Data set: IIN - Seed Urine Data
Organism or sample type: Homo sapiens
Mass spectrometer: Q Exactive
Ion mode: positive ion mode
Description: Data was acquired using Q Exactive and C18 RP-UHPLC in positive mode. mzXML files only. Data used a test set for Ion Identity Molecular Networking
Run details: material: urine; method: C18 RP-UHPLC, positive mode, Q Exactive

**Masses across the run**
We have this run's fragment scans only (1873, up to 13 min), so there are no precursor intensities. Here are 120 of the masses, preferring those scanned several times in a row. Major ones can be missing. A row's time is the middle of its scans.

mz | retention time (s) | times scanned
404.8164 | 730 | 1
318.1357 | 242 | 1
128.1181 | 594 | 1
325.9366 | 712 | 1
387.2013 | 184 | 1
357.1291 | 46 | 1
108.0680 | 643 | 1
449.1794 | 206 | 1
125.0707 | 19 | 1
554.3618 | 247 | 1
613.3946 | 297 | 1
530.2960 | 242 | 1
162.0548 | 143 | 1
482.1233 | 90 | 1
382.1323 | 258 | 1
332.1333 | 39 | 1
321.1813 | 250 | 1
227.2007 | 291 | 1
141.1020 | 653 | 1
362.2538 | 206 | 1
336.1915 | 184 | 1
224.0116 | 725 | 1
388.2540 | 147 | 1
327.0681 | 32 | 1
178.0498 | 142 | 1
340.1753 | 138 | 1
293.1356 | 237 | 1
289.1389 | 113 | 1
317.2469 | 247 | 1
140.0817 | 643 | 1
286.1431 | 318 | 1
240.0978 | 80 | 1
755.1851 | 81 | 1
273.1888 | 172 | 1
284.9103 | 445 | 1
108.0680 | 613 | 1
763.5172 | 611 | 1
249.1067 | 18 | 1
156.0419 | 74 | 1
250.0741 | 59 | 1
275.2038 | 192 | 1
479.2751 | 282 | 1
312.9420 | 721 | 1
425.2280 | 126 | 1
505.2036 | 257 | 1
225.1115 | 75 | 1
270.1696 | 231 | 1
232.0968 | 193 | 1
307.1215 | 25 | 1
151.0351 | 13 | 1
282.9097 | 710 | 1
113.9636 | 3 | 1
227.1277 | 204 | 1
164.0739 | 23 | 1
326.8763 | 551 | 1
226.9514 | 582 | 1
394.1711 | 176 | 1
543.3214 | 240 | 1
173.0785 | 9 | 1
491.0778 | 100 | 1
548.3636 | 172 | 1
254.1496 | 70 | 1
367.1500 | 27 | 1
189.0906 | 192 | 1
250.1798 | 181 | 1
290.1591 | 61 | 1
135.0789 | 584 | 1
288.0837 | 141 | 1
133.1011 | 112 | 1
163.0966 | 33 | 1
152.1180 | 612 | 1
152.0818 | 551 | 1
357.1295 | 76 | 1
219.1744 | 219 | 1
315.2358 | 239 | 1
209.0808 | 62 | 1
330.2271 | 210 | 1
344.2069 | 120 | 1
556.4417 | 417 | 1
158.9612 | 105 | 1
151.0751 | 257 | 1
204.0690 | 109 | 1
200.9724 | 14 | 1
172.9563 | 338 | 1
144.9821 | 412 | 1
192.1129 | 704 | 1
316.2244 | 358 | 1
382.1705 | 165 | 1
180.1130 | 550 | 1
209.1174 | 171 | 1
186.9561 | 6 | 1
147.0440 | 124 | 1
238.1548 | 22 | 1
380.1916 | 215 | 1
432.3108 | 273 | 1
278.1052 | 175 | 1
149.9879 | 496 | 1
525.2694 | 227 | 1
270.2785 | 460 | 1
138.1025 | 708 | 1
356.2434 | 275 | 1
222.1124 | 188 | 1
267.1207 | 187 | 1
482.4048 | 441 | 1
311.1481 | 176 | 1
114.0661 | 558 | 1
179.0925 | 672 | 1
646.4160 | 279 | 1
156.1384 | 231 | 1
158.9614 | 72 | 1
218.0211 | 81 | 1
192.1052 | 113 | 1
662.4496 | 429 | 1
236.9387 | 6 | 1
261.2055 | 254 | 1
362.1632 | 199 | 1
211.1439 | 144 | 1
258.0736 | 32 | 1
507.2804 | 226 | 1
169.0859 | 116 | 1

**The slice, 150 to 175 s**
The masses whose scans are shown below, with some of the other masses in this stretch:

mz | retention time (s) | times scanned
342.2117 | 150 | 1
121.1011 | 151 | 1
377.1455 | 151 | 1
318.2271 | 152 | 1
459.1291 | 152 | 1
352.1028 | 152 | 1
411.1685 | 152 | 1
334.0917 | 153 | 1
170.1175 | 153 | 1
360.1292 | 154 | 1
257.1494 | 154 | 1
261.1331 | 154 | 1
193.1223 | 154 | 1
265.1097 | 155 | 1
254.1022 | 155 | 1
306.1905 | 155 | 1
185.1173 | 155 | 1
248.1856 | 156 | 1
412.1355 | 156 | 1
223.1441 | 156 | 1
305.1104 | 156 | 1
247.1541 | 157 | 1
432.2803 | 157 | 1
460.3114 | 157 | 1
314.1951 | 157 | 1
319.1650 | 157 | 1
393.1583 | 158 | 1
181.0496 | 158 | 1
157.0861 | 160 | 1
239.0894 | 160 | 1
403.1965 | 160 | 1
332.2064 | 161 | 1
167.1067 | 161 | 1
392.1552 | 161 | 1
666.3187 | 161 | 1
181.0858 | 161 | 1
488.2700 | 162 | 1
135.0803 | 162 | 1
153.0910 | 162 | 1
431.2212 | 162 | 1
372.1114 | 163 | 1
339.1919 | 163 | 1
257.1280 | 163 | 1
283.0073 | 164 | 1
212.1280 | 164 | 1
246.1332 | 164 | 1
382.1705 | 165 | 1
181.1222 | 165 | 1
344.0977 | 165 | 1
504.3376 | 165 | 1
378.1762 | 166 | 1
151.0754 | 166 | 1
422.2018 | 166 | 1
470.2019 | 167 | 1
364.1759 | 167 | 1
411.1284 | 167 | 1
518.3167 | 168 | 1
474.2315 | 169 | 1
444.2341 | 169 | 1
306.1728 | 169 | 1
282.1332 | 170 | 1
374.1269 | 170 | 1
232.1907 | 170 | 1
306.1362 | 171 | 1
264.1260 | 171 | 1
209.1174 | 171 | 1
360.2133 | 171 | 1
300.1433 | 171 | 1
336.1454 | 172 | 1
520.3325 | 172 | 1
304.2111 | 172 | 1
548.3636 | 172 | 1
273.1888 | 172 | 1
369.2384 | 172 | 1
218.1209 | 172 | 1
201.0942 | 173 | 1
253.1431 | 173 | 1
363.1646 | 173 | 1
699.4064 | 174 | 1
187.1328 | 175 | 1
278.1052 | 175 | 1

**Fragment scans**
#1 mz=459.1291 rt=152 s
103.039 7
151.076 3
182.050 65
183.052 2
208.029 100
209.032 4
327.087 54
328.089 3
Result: Likely CSc1nc(NC(=O)NC(C(=O)O)C(C)O)c2ncn(C3OC(CO)C(O)C3O)c2n1 (C16H22N6O8S, [M+H]+). Estimated probability 0.74.
Possible structures for C16H22N6O8S [M+H]+ (probability): CSc1nc(NC(=O)NC(C(=O)O)C(C)O)c2ncn(C3OC(CO)C(O)C3O)c2n1 0.74; not listed 0.26
Peaks: 327.087: C11H15N6O4S+ from *n1cnc2c(NC(=O)NC(C(=O)O)C(C)O)nc(SC)nc21; 208.029: C7H6N5OS+; 182.050: C6H8N5S+; 103.039: C4H7O3+ from *C(C(=O)O)C(C)O

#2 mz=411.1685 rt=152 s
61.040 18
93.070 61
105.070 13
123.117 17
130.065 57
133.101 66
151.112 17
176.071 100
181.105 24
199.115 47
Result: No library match. Formula candidates: C18H27N4O5S+, score 0.09. By mass alone: 151.112 C10H15O+, 133.101 C10H13+, 130.065 C9H8N+, 123.117 C9H15+, 105.070 C8H9+, 93.070 C7H9+.

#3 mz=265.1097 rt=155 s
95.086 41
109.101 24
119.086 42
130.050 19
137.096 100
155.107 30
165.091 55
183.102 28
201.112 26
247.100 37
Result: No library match. Formula candidates: C11H21O5S+, score 0.76; C14H18ClN2O+, score 0.24. The first would be C11H20O5S as [M+H]+. Assuming C11H21O5S+: fragment formulas: 247.100 C11H19O4S+, 201.112 C10H17O4+, 183.102 C10H15O3+, 165.091 C10H13O2+, 155.107 C9H15O2+, 137.096 C9H13O+, 119.086 C9H11+, 109.101 C8H13+, 95.086 C7H11+. Precursor loses H2O to 247.100.

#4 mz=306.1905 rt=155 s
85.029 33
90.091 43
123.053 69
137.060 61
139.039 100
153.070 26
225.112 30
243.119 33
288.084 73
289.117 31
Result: Ion formula probably C14H28NO6+. This ion alone may not settle the call. Estimated probability 0.57.
Peaks: 225.112: C12H17O4+; 153.070: C12H9+; 139.039: C7H7O3+; 137.060: C8H9O2+; 90.091: C4H12NO+; 85.029: C4H5O2+

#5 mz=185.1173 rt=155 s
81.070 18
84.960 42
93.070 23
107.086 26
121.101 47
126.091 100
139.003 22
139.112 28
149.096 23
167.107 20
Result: Ion formula probably C10H17O3+. Estimated probability 0.56.
Peaks: 167.107: C10H15O2+ (loss of H2O); 149.096: C10H13O+ (loss of 2 H2O); 139.112: C9H15O+ (loss of CH2O2); 121.101: C9H13+ (loss of CH2O2 + H2O); 107.086: C8H11+ (loss of C2H6O3); 93.070: C7H9+ (loss of C3H8O3); 81.070: C6H9+ (loss of C4H8O3)

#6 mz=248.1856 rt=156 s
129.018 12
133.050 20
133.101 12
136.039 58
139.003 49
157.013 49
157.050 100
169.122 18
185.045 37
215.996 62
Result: Ion formula probably C12H26NO4+. A better scan would help confirm this. Much of the strong signal is not assigned to this ion.

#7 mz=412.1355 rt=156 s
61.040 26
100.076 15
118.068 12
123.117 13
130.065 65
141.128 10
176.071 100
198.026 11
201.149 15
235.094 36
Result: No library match. Formula candidates: C18H26N3O4S2+, score 0.23. By mass alone: 141.128 C9H17O+, 130.065 C9H8N+, 123.117 C9H15+, 100.076 C5H10NO+.

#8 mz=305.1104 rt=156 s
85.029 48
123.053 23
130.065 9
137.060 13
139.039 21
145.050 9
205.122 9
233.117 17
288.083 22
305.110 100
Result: Ion C13H18N2NaO5+, likely [M+Na]+ of C13H18N2O5; structure open. Estimated probability 0.75. Likely class: Carboxylic acids and derivatives.
Peaks: 305.110: C13H18N2NaO5+ precursor; 288.083: C13H15NNaO5+ (loss of NH3); 145.050: C6H9O4+ (loss of C7H9N2NaO); 139.039: C7H7O3+ (loss of C6H11N2NaO2); 137.060: C8H9O2+ (loss of C5H9N2NaO3); 130.065: C9H8N+ (loss of C4H10NNaO5); 123.053: C4H8N2NaO+ (loss of C9H10O4); 85.029: C4H5O2+

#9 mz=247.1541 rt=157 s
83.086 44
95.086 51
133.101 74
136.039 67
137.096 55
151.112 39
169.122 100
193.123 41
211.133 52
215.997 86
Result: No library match. No confident formula. Precursor loses 2 H2O to 211.133, 3 H2O to 193.123. By mass alone: 169.122 C10H17O2+, 95.086 C7H11+, 83.086 C6H11+.

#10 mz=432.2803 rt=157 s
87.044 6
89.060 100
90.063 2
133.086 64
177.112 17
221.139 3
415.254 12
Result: Likely Nonaethylene glycol, OCCOCCOCCOCCOCCOCCOCCOCCOCCO (C18H38O10, [M+NH4]+). Estimated probability 0.88.
Possible structures for C18H38O10 [M+NH4]+ (probability): Nonaethylene glycol, OCCOCCOCCOCCOCCOCCOCCOCCOCCO 0.88; not listed 0.12
Peaks: 415.254: C18H39O10+ (loss of NH3); 177.112: C8H17O4+ from *CCOCCOCCOCCO; 133.086: C6H13O3+ from *CCOCCOCCO; 89.060: C4H9O2+ from *CCOCCO; 87.044: C4H7O2+

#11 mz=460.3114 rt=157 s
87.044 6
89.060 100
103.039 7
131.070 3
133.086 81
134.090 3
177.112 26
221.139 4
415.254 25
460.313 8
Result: [M+NH4]+ of C20H42O10; best candidate, uncertain: PEG-10EO, CCOCCOCCOCCOCCOCCOCCOCCOCCOCCO. Estimated probability 0.55.
Possible structures for C20H42O10 [M+NH4]+ (probability): PEG-10EO, CCOCCOCCOCCOCCOCCOCCOCCOCCOCCO 0.55; not listed 0.45
Peaks: 460.313: C20H46NO10+ precursor; 415.254: C18H39O10+ (loss of C2H7N); 177.112: C8H17O4+; 133.086: C6H13O3+; 103.039: C4H7O3+; 89.060: C4H9O2+; 87.044: C4H7O2+

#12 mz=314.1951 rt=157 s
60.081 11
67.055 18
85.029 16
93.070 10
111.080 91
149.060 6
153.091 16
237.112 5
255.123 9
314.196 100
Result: Ion formula probably C16H28NO5+. A better scan would help confirm this. Estimated probability 0.66.
Peaks: 314.196: C16H28NO5+ precursor; 255.123: C13H19O5+ (loss of C3H9N); 237.112: C13H17O4+; 153.091: C9H13O2+ (loss of C7H15NO3); 149.060: C9H9O2+; 111.080: C7H11O+; 93.070: C7H9+; 85.029: C4H5O2+; 67.055: C5H7+; 60.081: C3H10N+

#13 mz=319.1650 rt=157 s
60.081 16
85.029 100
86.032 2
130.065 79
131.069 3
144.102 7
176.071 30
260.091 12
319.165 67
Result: Likely C[N+](C)(C)CC(CC(=O)[O-])OC(=O)Cc1c[nH]c2ccccc12 (C17H22N2O4, [M+H]+). Estimated probability 0.72.
Possible structures for C17H22N2O4 [M+H]+ (probability): C[N+](C)(C)CC(CC(=O)[O-])OC(=O)Cc1c[nH]c2ccccc12 0.72; not listed 0.28
Peaks: 319.165: C17H23N2O4+ precursor; 260.091: C14H14NO4+ (loss of C3H9N); 176.071: C10H10NO2+ from *OC(=O)Cc1c[nH]c2ccccc12; 144.102: C7H14NO2+ from *C(CC(=O)[O-])C[N+](C)(C)C; 130.065: C9H8N+ indolylmethyl (quinolinium); 85.029: C4H5O2+ acylcarnitine marker; 60.081: C3H10N+ protonated trimethylamine

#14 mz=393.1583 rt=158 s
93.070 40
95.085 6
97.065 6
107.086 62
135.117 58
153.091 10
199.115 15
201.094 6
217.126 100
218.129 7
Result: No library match. Formula candidates: C18H25N4O4S+, score 0.42; C17H29O8S+, score 0.12. Precursor loses C6H8O6 to 217.126. By mass alone: 135.117 C10H15+, 107.086 C8H11+, 97.065 C6H9O+, 95.085 C7H11+, 93.070 C7H9+.

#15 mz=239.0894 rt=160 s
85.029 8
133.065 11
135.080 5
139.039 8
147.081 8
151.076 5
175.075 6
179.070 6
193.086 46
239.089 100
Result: The ion is C10H16NaO5+. This ion alone may not settle the call.

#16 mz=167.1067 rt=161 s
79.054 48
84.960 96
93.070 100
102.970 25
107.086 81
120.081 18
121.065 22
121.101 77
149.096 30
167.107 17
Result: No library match. No confident formula. Precursor loses H2O to 149.096, CH2O2 to 121.101, C2H6O to 121.065, C2H4O2 to 107.086. By mass alone: 149.096 C10H13O+, 121.101 C9H13+, 121.065 C8H9O+, 120.081 C8H10N+, 107.086 C8H11+, 93.070 C7H9+, 79.054 C6H7+.

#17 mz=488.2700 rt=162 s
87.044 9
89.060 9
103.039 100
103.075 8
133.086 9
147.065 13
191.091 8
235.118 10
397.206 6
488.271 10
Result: Ion C20H42NO12+, likely [M+NH4]+ of C20H38O12; structure open. Estimated probability 0.90.
Possible structures for C20H38O12 [M+NH4]+ (probability): CCOC(=O)COCCOCCOCCOCCOCCOCCOCCOCC(=O)O (in silico) 0.15; COC(=O)CCOCCOCCOCCOCCOCCOCCOCCOCC(=O)O 0.13; COC(=O)COCCOCCOCCOCCOCCOCCOCCOCC(=O)OC 0.04; CC(=O)OCCOCCOCCOCCOCCOCCOCCOCCOCC(=O)O 0.03; not listed 0.65
Peaks: 488.271: C20H42NO12+ precursor; 397.206: C17H33O10+ (loss of C3H9NO2); 235.118: C10H19O6+; 191.091: C8H15O5+; 147.065: C6H11O4+; 133.086: C6H13O3+; 103.075: C5H11O2+; 103.039: C4H7O3+; 89.060: C4H9O2+; 87.044: C4H7O2+

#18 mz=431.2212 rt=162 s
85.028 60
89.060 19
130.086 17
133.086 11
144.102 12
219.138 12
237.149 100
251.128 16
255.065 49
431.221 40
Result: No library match. Formula candidates: C20H35N2O6S+, score 0.23. By mass alone: 144.102 C7H14NO2+, 133.086 C6H13O3+, 130.086 C6H12NO2+, 89.060 C4H9O2+, 85.028 C4H5O2+.

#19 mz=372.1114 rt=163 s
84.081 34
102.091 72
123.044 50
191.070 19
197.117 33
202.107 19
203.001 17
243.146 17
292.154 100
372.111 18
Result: Ion C16H22NO7S+, likely [M+H]+ of C16H21NO7S; structure open. Estimated probability 0.75.
Possible structures for C16H21NO7S [M+H]+ (probability): O=C(CCC=Cc1ccc(O)c(OS(=O)(=O)O)c1)N1CCC(O)CC1 0.40; not listed 0.60
Peaks: 372.111: C16H22NO7S+ precursor; 292.154: C16H22NO4+ (loss of SO3); 203.001: C7H7O5S+ (loss of C9H15NO2); 202.107: C9H16NO4+ (loss of C7H6O3S); 197.117: C11H17O3+ (loss of C5H5NO4S); 191.070: C11H11O3+ (loss of C5H11NO4S); 123.044: C7H7O2+; 102.091: C5H12NO+; 84.081: C5H10N+

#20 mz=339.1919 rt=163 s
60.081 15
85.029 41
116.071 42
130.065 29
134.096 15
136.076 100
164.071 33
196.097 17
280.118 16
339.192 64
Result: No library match. Formula candidates: C17H27N2O5+, score 0.31. Precursor loses C3H9N to 280.118. By mass alone: 136.076 C8H10NO+, 134.096 C9H12N+, 130.065 C9H8N+, 116.071 C5H10NO2+, 85.029 C4H5O2+, 60.081 C3H10N+.

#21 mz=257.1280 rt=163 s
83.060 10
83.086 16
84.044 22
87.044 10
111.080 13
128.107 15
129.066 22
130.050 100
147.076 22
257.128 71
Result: Ion formula probably C15H17N2O2+.

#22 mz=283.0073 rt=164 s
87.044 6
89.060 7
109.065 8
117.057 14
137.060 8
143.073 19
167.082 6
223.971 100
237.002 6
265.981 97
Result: Tentatively 5-Bromo-tryptophan, NC(Cc1c[nH]c2ccc(Br)cc12)C(=O)O or a related isomer (C11H11BrN2O2, [M+H]+). Estimated probability 0.51.
Possible structures for C11H11BrN2O2 [M+H]+ (probability): 5-Bromo-tryptophan, NC(Cc1c[nH]c2ccc(Br)cc12)C(=O)O 0.22; 2-amino-3-(6-bromo-1H-indol-3-yl)propanoic acid, NC(Cc1c[nH]c2cc(Br)ccc12)C(=O)O 0.18; not listed 0.60
Peaks: 265.981: C11H9BrNO2+ (loss of NH3); 237.002: C10H10BrN2+ (loss of CH2O2); 223.971: C9H7BrNO+ (loss of C2H5NO); 167.082: C8H11N2O2+ (loss of C3HBr); 143.073: C10H9N+•; 137.060: C8H9O2+ (loss of C3H3BrN2); 117.057: C8H7N+•; 109.065: C7H9O+ (loss of C4H3BrN2O); 87.044: C4H7O2+ (loss of C7H5BrN2)

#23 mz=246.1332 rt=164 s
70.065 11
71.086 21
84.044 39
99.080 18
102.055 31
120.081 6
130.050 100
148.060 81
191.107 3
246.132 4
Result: [M+H]+ of C11H19NO5; best candidate, uncertain: Glu-C6:0, CCCCCC(=O)NC(CCC(=O)O)C(=O)O. Estimated probability 0.57.
Possible structures for C11H19NO5 [M+H]+ (probability): Glu-C6:0, CCCCCC(=O)NC(CCC(=O)O)C(=O)O 0.57; not listed 0.43
Peaks: 246.132: C11H20NO5+ precursor; 148.060: C5H10NO4+ (loss of C6H10O); 130.050: C5H8NO3+ (loss of C6H12O2); 120.081: C8H10N+; 102.055: C4H8NO2+ (loss of C7H12O3); 99.080: C6H11O+ (loss of C5H9NO4); 84.044: C4H6NO+ (loss of C7H14O4); 71.086: C5H11+ (loss of C6H9NO5); 70.065: C4H8N+ (loss of C7H12O5)

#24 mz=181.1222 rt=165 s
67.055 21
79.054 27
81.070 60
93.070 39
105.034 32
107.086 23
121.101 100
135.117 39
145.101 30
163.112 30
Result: The ion is C11H17O2+. Estimated probability 1.00.
Peaks: 163.112: C11H15O+ (loss of H2O); 145.101: C11H13+ (loss of 2 H2O); 135.117: C10H15+ (loss of CH2O2); 121.101: C9H13+ (loss of C2H4O2); 107.086: C8H11+ (loss of C3H6O2); 93.070: C7H9+ (loss of C4H8O2); 81.070: C6H9+ (loss of C5H8O2); 79.054: C6H7+ (loss of C5H10O2); 67.055: C5H7+ (loss of C6H10O2)

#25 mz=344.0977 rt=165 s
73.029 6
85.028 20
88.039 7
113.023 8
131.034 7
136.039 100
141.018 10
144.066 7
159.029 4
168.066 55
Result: The ion is C14H18NO9+. Estimated probability 1.00.
Peaks: 168.066: C8H10NO3+ (loss of C6H8O6); 144.066: C6H10NO3+; 141.018: C6H5O4+; 136.039: C7H6NO2+; 131.034: C5H7O4+; 113.023: C5H5O3+; 88.039: C3H6NO2+; 85.028: C4H5O2+; 73.029: C3H5O2+

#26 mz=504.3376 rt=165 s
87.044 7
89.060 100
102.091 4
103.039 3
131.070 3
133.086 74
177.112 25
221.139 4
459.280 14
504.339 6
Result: [M+NH4]+ of C22H46O11; best candidate, uncertain: CCOCCOCCOCCOCCOCCOCCOCCOCCOCCOCCO. Estimated probability 0.64. Likely class: Organooxygen compounds.
Possible structures for C22H46O11 [M+NH4]+ (probability): CCOCCOCCOCCOCCOCCOCCOCCOCCOCCOCCO 0.64; OCCOCCOCCOCCOCCCCOCCOCCOCCOCCOCCO 0.03; not listed 0.33
Peaks: 504.339: C22H50NO11+ precursor; 459.280: C20H43O11+ (loss of C2H7N); 177.112: C8H17O4+; 133.086: C6H13O3+; 89.060: C4H9O2+; 87.044: C4H7O2+

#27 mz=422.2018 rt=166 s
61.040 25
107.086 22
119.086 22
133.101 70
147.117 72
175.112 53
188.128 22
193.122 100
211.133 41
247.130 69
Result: Ion formula probably C18H32NO10+. Estimated probability 0.81.
Peaks: 211.133: C12H19O3+; 193.122: C12H17O2+; 188.128: C9H18NO3+; 175.112: C12H15O+; 147.117: C11H15+; 133.101: C10H13+; 119.086: C9H11+; 107.086: C8H11+

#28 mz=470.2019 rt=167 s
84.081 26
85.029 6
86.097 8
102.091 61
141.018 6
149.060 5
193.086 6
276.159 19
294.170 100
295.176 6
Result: Ion formula probably C22H32NO10+. Estimated probability 0.66.
Peaks: 294.170: C16H24NO4+ (loss of C6H8O6); 276.159: C16H22NO3+ (loss of C6H10O7); 193.086: C11H13O3+; 149.060: C9H9O2+; 141.018: C6H5O4+; 102.091: C5H12NO+; 86.097: C5H12N+; 85.029: C4H5O2+; 84.081: C5H10N+

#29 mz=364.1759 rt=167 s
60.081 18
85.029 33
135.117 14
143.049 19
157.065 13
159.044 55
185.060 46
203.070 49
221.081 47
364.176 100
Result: Ion formula probably C19H26NO6+. Estimated probability 0.67.
Possible structures for C19H25NO6 [M+H]+ (probability): C[N+](C)(C)CC(CC(=O)[O-])OC(=O)CCCC1OC(=O)c2ccccc21 (in silico) 0.17; not listed 0.83
Peaks: 364.176: C19H26NO6+ precursor; 221.081: C12H13O4+ (loss of C7H13NO2); 203.070: C12H11O3+ (loss of C7H15NO3); 185.060: C12H9O2+ (loss of C7H17NO4); 159.044: C10H7O2+; 157.065: C11H9O+; 143.049: C10H7O+; 135.117: C10H15+; 85.029: C4H5O2+; 60.081: C3H10N+

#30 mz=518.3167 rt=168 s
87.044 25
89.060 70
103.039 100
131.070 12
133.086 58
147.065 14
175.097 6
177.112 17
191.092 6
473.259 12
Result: Ion C22H48NO12+, likely [M+NH4]+ of C22H44O12; structure open. Estimated probability 0.94.
Possible structures for C22H44O12 [M+NH4]+ (probability): CCOC(=O)COCCOCCOCCOCCOCCOCCOCCOCCOCCO (in silico) 0.20; COC(=O)CCOCCOCCOCCOCCOCCOCCOCCOCCOCCO 0.03; not listed 0.77
Peaks: 473.259: C20H41O12+ (loss of C2H7N); 191.092: C8H15O5+; 177.112: C8H17O4+; 175.097: C8H15O4+; 147.065: C6H11O4+; 133.086: C6H13O3+; 131.070: C6H11O3+; 103.039: C4H7O3+; 89.060: C4H9O2+; 87.044: C4H7O2+

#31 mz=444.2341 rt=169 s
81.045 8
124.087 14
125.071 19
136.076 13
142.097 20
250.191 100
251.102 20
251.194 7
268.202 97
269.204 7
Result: Ion C20H34N3O8+, likely [M+H]+ of C20H33N3O8; structure open. Estimated probability 0.97.
Possible structures for C20H33N3O8 [M+H]+ (probability): CCCCCCCC(=O)NC(COC1OC(C(=O)O)C(O)C(O)C1O)Cc1cnc[nH]1 (in silico) 0.13; not listed 0.87
Peaks: 268.202: C14H26N3O2+ (loss of C6H8O6); 251.102: C12H15N2O4+ (loss of C8H19NO4); 250.191: C14H24N3O+ (loss of C6H10O7); 142.097: C6H12N3O+; 136.076: C8H10NO+; 125.071: C6H9N2O+; 124.087: C6H10N3+; 81.045: C4H5N2+

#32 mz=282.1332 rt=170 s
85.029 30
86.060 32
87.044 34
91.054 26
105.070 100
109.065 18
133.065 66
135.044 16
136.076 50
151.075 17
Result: Ion C14H20NO5+, likely [M+H]+ of C14H19NO5; structure open. Estimated probability 0.89.
Peaks: 151.075: C9H11O2+ (loss of C5H9NO3); 136.076: C8H10NO+ (loss of C6H10O4); 135.044: C8H7O2+ (loss of C6H13NO3); 133.065: C9H9O+ (loss of C5H11NO4); 109.065: C7H9O+ (loss of C7H11NO4); 105.070: C8H9+ (loss of C6H11NO5); 91.054: C7H7+ (loss of C7H13NO5); 87.044: C4H7O2+ (loss of C10H13NO3); 86.060: C4H8NO+ (loss of C10H12O4); 85.029: C4H5O2+ (loss of C10H15NO3)

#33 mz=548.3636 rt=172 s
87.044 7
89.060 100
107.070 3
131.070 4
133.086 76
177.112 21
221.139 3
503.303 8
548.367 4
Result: Ion C24H54NO12+, likely [M+NH4]+ of C24H50O12; structure open. Estimated probability 0.95.
Possible structures for C24H50O12 [M+NH4]+ (probability): CCOCCOCCOCCOCCOCCOCCOCCOCCOCCOCCOCCO (in silico) 0.13; not listed 0.87
Peaks: 548.367: C24H54NO12+ precursor; 177.112: C8H17O4+; 133.086: C6H13O3+; 89.060: C4H9O2+; 87.044: C4H7O2+

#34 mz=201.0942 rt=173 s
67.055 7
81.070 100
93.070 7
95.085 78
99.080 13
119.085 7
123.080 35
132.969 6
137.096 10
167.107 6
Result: The ion is C10H17O2S+. Estimated probability 0.96.
Peaks: 167.107: C10H15O2+ (loss of H2S); 137.096: C9H13O+ (loss of CH4OS); 123.080: C8H11O+ (loss of C2H6OS); 119.085: C9H11+; 99.080: C6H11O+ (loss of C4H6OS); 95.085: C7H11+ (loss of C3H6O2S); 93.070: C7H9+ (loss of C3H8O2S); 81.070: C6H9+ (loss of C4H8O2S); 67.055: C5H7+ (loss of C5H10O2S)

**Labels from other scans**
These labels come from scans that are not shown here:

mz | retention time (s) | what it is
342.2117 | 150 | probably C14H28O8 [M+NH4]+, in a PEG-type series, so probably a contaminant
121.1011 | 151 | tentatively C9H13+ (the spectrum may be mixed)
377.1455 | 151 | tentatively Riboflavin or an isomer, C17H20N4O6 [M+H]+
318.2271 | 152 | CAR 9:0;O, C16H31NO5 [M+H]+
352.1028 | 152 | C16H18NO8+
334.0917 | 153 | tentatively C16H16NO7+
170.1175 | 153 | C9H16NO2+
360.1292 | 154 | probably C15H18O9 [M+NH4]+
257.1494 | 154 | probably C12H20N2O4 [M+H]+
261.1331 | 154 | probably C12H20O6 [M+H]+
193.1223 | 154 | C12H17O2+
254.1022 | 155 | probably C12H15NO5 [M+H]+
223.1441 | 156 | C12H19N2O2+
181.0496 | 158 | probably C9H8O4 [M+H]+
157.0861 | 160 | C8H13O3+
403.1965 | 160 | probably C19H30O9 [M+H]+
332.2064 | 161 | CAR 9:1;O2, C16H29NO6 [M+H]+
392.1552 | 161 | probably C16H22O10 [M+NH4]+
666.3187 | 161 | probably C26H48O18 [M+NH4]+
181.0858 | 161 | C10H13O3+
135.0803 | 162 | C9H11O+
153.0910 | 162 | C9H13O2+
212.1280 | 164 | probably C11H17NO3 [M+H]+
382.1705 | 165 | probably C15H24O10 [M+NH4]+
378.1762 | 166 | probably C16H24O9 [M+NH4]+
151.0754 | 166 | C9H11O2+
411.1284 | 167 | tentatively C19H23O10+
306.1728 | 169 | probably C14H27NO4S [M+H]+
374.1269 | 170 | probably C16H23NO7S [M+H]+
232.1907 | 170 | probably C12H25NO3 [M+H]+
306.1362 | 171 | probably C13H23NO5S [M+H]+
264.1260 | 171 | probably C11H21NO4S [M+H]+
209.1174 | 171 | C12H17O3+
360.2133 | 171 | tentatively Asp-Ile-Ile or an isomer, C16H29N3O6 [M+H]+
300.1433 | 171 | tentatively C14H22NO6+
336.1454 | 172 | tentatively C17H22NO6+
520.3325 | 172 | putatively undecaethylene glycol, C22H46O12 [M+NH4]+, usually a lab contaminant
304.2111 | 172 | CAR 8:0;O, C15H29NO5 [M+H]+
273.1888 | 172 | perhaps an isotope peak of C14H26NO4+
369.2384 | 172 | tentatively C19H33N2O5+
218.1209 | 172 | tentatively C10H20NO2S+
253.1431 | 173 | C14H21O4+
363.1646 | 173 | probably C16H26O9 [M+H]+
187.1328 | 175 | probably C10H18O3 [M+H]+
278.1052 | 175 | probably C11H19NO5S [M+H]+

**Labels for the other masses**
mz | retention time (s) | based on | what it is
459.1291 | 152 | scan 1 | likely CSc1nc(NC(=O)NC(C(=O)O)C(C)O)c2ncn(C3OC(CO)C(O)C3O)c2n1, C16H22N6O8S [M+H]+
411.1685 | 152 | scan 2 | unlabelled
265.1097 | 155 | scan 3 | unlabelled
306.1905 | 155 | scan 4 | tentatively C14H28NO6+
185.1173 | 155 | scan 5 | tentatively C10H17O3+
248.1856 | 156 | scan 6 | tentatively C12H26NO4+ (the spectrum may be mixed)
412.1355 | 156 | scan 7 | unlabelled
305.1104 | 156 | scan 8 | probably C13H18N2O5 [M+Na]+
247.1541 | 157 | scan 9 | unlabelled
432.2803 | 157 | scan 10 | likely Nonaethylene glycol, C18H38O10 [M+NH4]+, usually a lab contaminant
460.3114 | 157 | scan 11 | tentatively PEG-10EO, C20H42O10 [M+NH4]+, usually a lab contaminant
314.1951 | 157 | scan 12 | tentatively C16H28NO5+
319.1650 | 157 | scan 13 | likely C[N+](C)(C)CC(CC(=O)[O-])OC(=O)Cc1c[nH]c2ccccc12, C17H22N2O4 [M+H]+
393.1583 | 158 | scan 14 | unlabelled
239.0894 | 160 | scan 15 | probably C10H16NaO5+
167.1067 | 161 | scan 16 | unlabelled
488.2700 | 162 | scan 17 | probably C20H38O12 [M+NH4]+
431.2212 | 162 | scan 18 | unlabelled
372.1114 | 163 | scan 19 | probably C16H21NO7S [M+H]+
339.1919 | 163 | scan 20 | unlabelled
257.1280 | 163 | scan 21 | tentatively C15H17N2O2+
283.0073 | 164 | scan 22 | tentatively 5-Bromo-tryptophan or an isomer, C11H11BrN2O2 [M+H]+
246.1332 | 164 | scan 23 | tentatively Glu-C6:0, C11H19NO5 [M+H]+
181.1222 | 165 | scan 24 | C11H17O2+
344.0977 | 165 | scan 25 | C14H18NO9+
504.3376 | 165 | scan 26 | tentatively CCOCCOCCOCCOCCOCCOCCOCCOCCOCCOCCO, C22H46O11 [M+NH4]+, usually a lab contaminant
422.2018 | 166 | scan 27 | tentatively C18H32NO10+
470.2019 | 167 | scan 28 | tentatively C22H32NO10+
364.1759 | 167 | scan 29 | tentatively C19H26NO6+
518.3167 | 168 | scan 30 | probably C22H44O12 [M+NH4]+, in a PEG-type series, so probably a contaminant
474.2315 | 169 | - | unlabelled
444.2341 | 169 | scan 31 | probably C20H33N3O8 [M+H]+
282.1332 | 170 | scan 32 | probably C14H19NO5 [M+H]+
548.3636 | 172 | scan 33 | probably C24H50O12 [M+NH4]+, in a PEG-type series, so probably a contaminant
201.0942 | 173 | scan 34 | C10H17O2S+
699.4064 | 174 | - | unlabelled